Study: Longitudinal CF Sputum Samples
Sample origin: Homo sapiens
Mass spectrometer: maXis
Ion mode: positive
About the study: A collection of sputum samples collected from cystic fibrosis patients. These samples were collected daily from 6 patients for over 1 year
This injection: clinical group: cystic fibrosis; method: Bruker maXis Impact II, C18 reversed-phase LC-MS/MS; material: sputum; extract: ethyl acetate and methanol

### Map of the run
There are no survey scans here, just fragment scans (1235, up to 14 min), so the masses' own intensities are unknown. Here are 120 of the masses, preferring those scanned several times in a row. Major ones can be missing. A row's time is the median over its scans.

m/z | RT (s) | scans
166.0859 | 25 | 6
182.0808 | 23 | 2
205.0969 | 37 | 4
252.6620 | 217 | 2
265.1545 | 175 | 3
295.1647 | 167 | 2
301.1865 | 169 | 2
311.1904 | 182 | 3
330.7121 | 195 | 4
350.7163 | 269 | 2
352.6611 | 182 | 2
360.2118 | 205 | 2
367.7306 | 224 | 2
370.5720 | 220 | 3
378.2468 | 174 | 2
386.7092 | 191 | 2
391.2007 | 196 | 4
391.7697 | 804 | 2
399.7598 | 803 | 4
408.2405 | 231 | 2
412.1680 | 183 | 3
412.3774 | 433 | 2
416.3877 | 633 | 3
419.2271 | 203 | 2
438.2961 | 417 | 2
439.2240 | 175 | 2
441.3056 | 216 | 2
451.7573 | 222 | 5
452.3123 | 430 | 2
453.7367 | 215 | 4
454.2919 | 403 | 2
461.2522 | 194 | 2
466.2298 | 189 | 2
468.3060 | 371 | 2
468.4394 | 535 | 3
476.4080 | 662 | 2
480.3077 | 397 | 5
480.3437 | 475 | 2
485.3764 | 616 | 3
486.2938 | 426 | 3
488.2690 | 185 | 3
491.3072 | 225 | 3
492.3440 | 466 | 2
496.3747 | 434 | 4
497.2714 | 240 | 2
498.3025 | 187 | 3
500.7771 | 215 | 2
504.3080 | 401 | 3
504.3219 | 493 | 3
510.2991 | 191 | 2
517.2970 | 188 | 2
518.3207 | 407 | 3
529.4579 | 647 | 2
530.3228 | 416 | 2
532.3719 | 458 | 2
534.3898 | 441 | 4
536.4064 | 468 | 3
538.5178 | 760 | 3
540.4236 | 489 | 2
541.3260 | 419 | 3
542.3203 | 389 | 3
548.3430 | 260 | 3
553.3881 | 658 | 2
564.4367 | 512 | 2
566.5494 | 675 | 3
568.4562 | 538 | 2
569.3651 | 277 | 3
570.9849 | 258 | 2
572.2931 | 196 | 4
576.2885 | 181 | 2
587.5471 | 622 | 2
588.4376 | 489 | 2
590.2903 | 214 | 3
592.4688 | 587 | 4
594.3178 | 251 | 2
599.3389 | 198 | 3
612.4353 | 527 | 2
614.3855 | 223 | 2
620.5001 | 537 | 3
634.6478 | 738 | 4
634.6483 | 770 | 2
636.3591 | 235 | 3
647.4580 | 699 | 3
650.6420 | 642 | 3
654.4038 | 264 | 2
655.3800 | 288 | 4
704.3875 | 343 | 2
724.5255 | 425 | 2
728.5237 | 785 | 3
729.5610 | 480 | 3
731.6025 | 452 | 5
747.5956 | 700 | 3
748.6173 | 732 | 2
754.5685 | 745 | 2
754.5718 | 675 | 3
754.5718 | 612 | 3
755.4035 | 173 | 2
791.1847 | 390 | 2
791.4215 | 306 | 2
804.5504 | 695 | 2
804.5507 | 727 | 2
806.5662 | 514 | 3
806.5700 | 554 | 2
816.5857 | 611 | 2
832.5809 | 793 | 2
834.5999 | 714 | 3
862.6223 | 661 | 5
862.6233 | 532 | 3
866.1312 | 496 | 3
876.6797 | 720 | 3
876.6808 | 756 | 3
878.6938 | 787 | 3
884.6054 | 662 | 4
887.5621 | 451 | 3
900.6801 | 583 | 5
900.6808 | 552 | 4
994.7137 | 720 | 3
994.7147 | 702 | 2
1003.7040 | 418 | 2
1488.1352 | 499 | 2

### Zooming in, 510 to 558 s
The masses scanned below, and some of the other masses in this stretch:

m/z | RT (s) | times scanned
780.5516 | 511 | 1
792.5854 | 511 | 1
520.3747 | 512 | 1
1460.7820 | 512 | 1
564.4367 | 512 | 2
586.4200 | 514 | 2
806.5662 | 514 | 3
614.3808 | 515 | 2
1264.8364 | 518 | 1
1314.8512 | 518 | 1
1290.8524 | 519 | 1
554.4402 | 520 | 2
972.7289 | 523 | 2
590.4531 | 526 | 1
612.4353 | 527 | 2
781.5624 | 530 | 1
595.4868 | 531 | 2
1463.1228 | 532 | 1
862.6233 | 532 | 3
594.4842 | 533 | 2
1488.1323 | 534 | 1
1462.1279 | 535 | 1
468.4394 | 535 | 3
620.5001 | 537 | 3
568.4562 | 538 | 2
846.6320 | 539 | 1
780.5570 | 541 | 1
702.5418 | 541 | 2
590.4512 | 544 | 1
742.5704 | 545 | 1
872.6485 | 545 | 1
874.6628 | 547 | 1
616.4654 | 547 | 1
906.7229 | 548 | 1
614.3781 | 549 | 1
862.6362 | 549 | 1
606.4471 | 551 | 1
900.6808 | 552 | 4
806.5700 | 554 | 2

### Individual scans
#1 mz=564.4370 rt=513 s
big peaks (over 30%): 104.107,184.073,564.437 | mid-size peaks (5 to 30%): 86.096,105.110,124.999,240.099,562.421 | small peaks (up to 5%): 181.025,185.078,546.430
A weak lead: LPC O-22:1, C30H62NO6P, [M+H]+. Estimated probability 0.94.
Peak formulas, by exact mass:
  86.096: C5H12N+
  104.107: C5H14NO+
  124.999: C2H6O4P+
  181.025: C5H10O5P+
  240.099: C8H19NO5P+
  564.437: precursor

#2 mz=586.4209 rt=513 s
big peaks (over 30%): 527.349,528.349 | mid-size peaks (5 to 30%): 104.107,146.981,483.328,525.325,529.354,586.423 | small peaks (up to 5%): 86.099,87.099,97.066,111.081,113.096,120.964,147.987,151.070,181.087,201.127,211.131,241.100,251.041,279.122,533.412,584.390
Comes out with scan 1, and together they fit one molecule, C30H62NO6P, as [M+H]+ there and [M+Na]+ here. Likely the lipid LPC O-22:1 (C30H62NO6P, [M+Na]+). Estimated probability 0.76.
Peak formulas, by exact mass:
  104.107: C5H14NO+
  146.981: C2H5NaO4P+
  527.349: C27H53NaO6P+ (loss of C3H9N)
  586.423: precursor

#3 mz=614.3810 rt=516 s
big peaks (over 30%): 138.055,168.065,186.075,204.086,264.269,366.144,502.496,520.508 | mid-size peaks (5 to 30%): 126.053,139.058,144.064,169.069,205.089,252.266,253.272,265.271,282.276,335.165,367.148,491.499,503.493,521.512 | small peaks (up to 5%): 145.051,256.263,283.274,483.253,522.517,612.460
Fragments with one fitting formula: 168.065 C8H10NO3+, 138.055 C7H8NO2+. No formula scored well. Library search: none.

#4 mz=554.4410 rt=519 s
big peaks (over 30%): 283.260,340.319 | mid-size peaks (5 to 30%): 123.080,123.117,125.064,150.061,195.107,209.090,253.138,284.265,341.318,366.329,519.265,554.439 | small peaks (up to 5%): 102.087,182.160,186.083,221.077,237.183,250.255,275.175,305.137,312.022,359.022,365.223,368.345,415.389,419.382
Composition C32H60NO6+; not identified further. Estimated probability 0.94. Class: Fatty Acyls. This scan alone may not settle the call.
Peak formulas, by exact mass:
  123.080: C8H11O+
  123.117: C9H15+
  340.319: C21H42NO2+
  554.439: precursor

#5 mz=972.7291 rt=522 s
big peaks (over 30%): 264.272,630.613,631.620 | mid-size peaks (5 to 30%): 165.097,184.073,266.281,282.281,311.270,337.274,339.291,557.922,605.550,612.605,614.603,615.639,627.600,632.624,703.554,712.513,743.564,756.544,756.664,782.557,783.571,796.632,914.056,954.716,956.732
Ion formula probably C54H102NO13+.

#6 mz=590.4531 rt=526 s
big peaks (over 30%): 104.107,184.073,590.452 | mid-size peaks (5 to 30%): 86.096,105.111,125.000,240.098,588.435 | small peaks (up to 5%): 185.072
A weak lead: LPC O-24:2, C32H64NO6P, [M+H]+. Estimated probability 0.53.
Peak formulas, by exact mass:
  86.096: C5H12N+
  104.107: C5H14NO+
  125.000: C2H6O4P+
  240.098: C8H19NO5P+
  590.452: precursor

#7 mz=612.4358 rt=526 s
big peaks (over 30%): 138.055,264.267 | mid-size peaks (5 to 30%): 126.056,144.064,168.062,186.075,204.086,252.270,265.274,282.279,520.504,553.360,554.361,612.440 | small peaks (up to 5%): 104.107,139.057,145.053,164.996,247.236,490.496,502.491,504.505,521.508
Appears at about the same time as scan 6, and the two masses fit one molecule, C32H64NO6P, as [M+H]+ there and [M+Na]+ here. A weak lead: LPC O-24:2, C32H64NO6P, [M+Na]+. This ion alone may not settle the call. Estimated probability 0.88.
Peak formulas, by exact mass:
  126.056: C6H8NO2+
  138.055: C7H8NO2+
  144.064: C4H11NNaO3+
  168.062: C6H11NNaO3+
  264.267: C18H34N+
  282.279: C18H36NO+
  553.360: C29H55NaO6P+ (loss of C3H9N)
  612.440: precursor

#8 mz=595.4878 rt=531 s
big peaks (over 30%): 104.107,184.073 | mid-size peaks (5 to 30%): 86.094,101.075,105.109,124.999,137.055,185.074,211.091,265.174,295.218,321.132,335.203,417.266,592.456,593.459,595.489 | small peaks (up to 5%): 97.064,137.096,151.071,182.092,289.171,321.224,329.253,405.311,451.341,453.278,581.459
C32H69NO6P+; most likely C32H68NO6P as [M+H]+. No structure assigned. The selected precursor is its M+1 isotope peak. Estimated probability 0.90.

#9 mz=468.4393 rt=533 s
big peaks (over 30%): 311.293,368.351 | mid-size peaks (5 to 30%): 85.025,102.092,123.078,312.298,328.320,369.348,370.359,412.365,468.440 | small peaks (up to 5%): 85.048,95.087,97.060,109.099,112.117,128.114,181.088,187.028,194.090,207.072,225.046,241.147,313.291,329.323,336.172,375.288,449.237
Likely CCCCCCCCCCCCCCCCCC(=O)OCCN1C(C)(C)CC(O)CC1(C)C or a close isomer (C29H57NO3, [M+H]+). Estimated probability 0.71. Class: Fatty Acyls. This scan alone may not settle the call.
Peak formulas, by exact mass:
  102.092: C5H12NO+
  311.293: C20H39O2+
  328.320: C20H42NO2+
  368.351: C23H46NO2+
  468.440: precursor

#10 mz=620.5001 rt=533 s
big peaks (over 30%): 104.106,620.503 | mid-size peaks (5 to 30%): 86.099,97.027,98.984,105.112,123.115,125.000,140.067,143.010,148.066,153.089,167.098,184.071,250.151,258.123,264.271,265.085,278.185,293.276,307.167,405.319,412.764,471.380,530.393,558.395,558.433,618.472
A weak lead: LPC O-26:1, C34H70NO6P, [M+H]+.

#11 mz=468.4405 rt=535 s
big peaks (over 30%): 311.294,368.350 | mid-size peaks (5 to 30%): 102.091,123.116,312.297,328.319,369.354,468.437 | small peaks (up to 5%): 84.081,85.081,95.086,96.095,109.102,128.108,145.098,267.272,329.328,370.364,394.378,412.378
[M+H]+ of C29H57NO3; a weak lead is CCCCCCCCCCCCCCCCCC(=O)OCCN1C(C)(C)CC(O)CC1(C)C or something close to it. Estimated probability 0.61. Class: Fatty Acyls.
Peak formulas, by exact mass:
  102.091: C5H12NO+
  109.102: C8H13+
  123.116: C9H15+
  311.294: C20H39O2+
  368.350: C23H46NO2+
  468.437: precursor

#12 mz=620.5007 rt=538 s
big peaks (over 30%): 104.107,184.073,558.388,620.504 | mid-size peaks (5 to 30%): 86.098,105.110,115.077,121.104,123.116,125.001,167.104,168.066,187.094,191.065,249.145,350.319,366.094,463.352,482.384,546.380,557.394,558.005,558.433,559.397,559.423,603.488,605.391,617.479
Fragments with one fitting formula: 168.066 C8H10NO3+, 123.116 C9H15+, 104.107 C5H14NO+. Commonly read as 104.107 (choline), though other structures fit. No formula scored well. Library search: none.

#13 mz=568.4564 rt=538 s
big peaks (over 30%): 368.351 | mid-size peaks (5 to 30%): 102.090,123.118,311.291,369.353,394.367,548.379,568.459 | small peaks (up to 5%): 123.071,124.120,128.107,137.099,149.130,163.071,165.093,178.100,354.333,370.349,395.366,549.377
C33H62NO6+; most likely C33H61NO6 as [M+H]+. No structure assigned. This scan alone may not settle the call. Estimated probability 0.81.
Peak formulas, by exact mass:
  368.351: C23H46NO2+
  394.367: C25H48NO2+
  568.459: precursor
Possible structures for C33H61NO6 [M+H]+ (probability):
  CCCCCCCCCCCCCCCCCC(=O)OCCN1C(C)(C)CC(OC(=O)CCC(=O)O)CC1(C)C (in silico) 0.18
  none of these 0.82

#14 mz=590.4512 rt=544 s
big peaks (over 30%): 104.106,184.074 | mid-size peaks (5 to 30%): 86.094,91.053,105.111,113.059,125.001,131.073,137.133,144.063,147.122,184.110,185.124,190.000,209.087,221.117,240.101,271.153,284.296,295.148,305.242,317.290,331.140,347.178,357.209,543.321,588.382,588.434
Fragments with one fitting formula: 137.133 C10H17+, 91.053 C7H7+. No formula scored well. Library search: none.

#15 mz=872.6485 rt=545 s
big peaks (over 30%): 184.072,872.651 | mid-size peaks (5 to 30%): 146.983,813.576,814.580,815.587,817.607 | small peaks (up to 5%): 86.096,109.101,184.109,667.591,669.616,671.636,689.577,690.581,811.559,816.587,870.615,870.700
Ion formula probably C52H91NO7P+. This scan alone may not settle the call. Estimated probability 0.69.
Peak formulas, by exact mass:
  86.096: C5H12N+
  813.576: C49H82O7P+ (loss of C3H9N)
  817.607: C49H86O7P+ (loss of C3H5N)
  872.651: precursor

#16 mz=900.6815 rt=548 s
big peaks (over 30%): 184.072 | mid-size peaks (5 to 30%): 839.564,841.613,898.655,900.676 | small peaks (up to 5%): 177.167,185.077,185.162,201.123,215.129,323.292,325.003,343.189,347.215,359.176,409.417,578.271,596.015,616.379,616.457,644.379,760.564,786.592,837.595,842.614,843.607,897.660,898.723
Likely the lipid PC O-46:8 (C54H94NO7P, [M+H]+). Estimated probability 0.74.
Peak formulas, by exact mass:
  359.176: C21H28O3P+
  760.564: C45H79NO6P+
  786.592: C51H81NO3P+
  900.676: precursor

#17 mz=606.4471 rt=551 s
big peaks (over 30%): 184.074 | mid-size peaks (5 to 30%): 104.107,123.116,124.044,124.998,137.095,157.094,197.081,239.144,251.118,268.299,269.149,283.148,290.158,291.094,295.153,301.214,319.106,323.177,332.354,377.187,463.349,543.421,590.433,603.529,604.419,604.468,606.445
Level 3: LPC 24:1 | C32H64NO7P | [M+H]+. Double-bond position and branching are not determined.
Peak formulas, by exact mass:
  104.107: C5H14NO+
  123.116: C9H15+
  197.081: C10H13O4+
  268.299: C18H38N+
  323.177: C18H28O3P+
  606.445: precursor

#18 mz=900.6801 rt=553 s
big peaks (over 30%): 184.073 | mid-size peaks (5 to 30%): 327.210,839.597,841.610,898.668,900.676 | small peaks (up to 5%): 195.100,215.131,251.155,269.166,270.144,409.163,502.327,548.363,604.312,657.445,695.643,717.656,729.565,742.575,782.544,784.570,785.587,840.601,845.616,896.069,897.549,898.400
Ion formula probably C54H95NO7P+. This scan alone may not settle the call. Estimated probability 0.72.
Peak formulas, by exact mass:
  327.210: C25H27+
  742.575: C42H81NO7P+
  841.610: C51H86O7P+ (loss of C3H9N)
  900.676: precursor

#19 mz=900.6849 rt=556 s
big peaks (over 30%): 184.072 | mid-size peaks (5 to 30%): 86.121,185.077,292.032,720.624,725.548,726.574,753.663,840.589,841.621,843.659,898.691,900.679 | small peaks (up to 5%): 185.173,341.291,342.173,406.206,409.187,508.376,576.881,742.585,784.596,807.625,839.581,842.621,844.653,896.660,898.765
Likely the lipid PC O-46:8 (C54H94NO7P, [M+H]+). This scan alone may not settle the call. Estimated probability 0.71.
Peak formulas, by exact mass:
  720.624: C41H87NO6P+
  725.548: C42H78O7P+
  784.596: C48H83NO5P+
  807.625: C48H88O7P+ (loss of C6H7N)
  843.659: C52H92O6P+ (loss of C2H3NO)
  844.653: C51H91NO6P+ (loss of C3H4O)
  900.679: precursor

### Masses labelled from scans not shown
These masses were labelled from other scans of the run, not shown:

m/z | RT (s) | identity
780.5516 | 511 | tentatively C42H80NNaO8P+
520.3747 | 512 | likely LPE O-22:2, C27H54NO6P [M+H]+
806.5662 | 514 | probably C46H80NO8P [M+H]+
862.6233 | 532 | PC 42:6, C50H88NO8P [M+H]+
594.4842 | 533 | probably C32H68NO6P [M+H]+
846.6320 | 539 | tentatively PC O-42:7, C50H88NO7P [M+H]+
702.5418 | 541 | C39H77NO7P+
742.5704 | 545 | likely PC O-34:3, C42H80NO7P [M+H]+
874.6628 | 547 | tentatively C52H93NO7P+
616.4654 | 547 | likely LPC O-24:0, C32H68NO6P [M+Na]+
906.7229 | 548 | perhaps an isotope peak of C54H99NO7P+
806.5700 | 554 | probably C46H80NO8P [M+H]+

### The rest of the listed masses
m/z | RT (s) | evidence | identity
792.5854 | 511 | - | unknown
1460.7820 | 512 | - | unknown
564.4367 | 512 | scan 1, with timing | probably [M+H]+ of the molecule that gives 586.4200 (likely LPC O-22:1)
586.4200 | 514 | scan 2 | likely LPC O-22:1, C30H62NO6P [M+Na]+
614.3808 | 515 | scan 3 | unknown
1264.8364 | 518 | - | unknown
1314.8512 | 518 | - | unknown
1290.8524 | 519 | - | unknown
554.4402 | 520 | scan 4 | probably C32H60NO6+
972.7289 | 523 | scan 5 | tentatively C54H102NO13+
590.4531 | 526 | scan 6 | tentatively LPC O-24:2, C32H64NO6P [M+H]+
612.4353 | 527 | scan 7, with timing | probably [M+Na]+ of the molecule that gives 590.4531 (tentatively LPC O-24:2)
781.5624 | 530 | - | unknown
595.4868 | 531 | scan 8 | perhaps an isotope peak of C32H69NO6P+
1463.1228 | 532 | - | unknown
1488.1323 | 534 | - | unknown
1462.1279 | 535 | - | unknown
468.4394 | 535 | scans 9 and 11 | likely CCCCCCCCCCCCCCCCCC(=O)OCCN1C(C)(C)CC(O)CC1(C)C or an isomer, C29H57NO3 [M+H]+, usually a lab contaminant
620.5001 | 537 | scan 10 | tentatively LPC O-26:1, C34H70NO6P [M+H]+
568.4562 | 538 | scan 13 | probably C33H61NO6 [M+H]+
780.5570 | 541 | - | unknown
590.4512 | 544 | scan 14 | unknown
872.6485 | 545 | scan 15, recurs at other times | tentatively C52H91NO7P+ (perhaps background, or a peak's tail)
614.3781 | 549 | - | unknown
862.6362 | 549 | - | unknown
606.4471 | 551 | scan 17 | LPC 24:1, C32H64NO7P [M+H]+
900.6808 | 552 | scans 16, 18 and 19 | likely PC O-46:8, C54H94NO7P [M+H]+

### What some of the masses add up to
- At 514 s, 2 masses probably come from one molecule, likely LPC O-22:1 (C30H62NO6P): 586.4200 [M+Na]+ and 564.4367 [M+H]+.
- At 526 s, 2 masses probably come from one molecule, tentatively LPC O-24:2 (C32H64NO6P): 590.4531 [M+H]+ and 612.4353 [M+Na]+.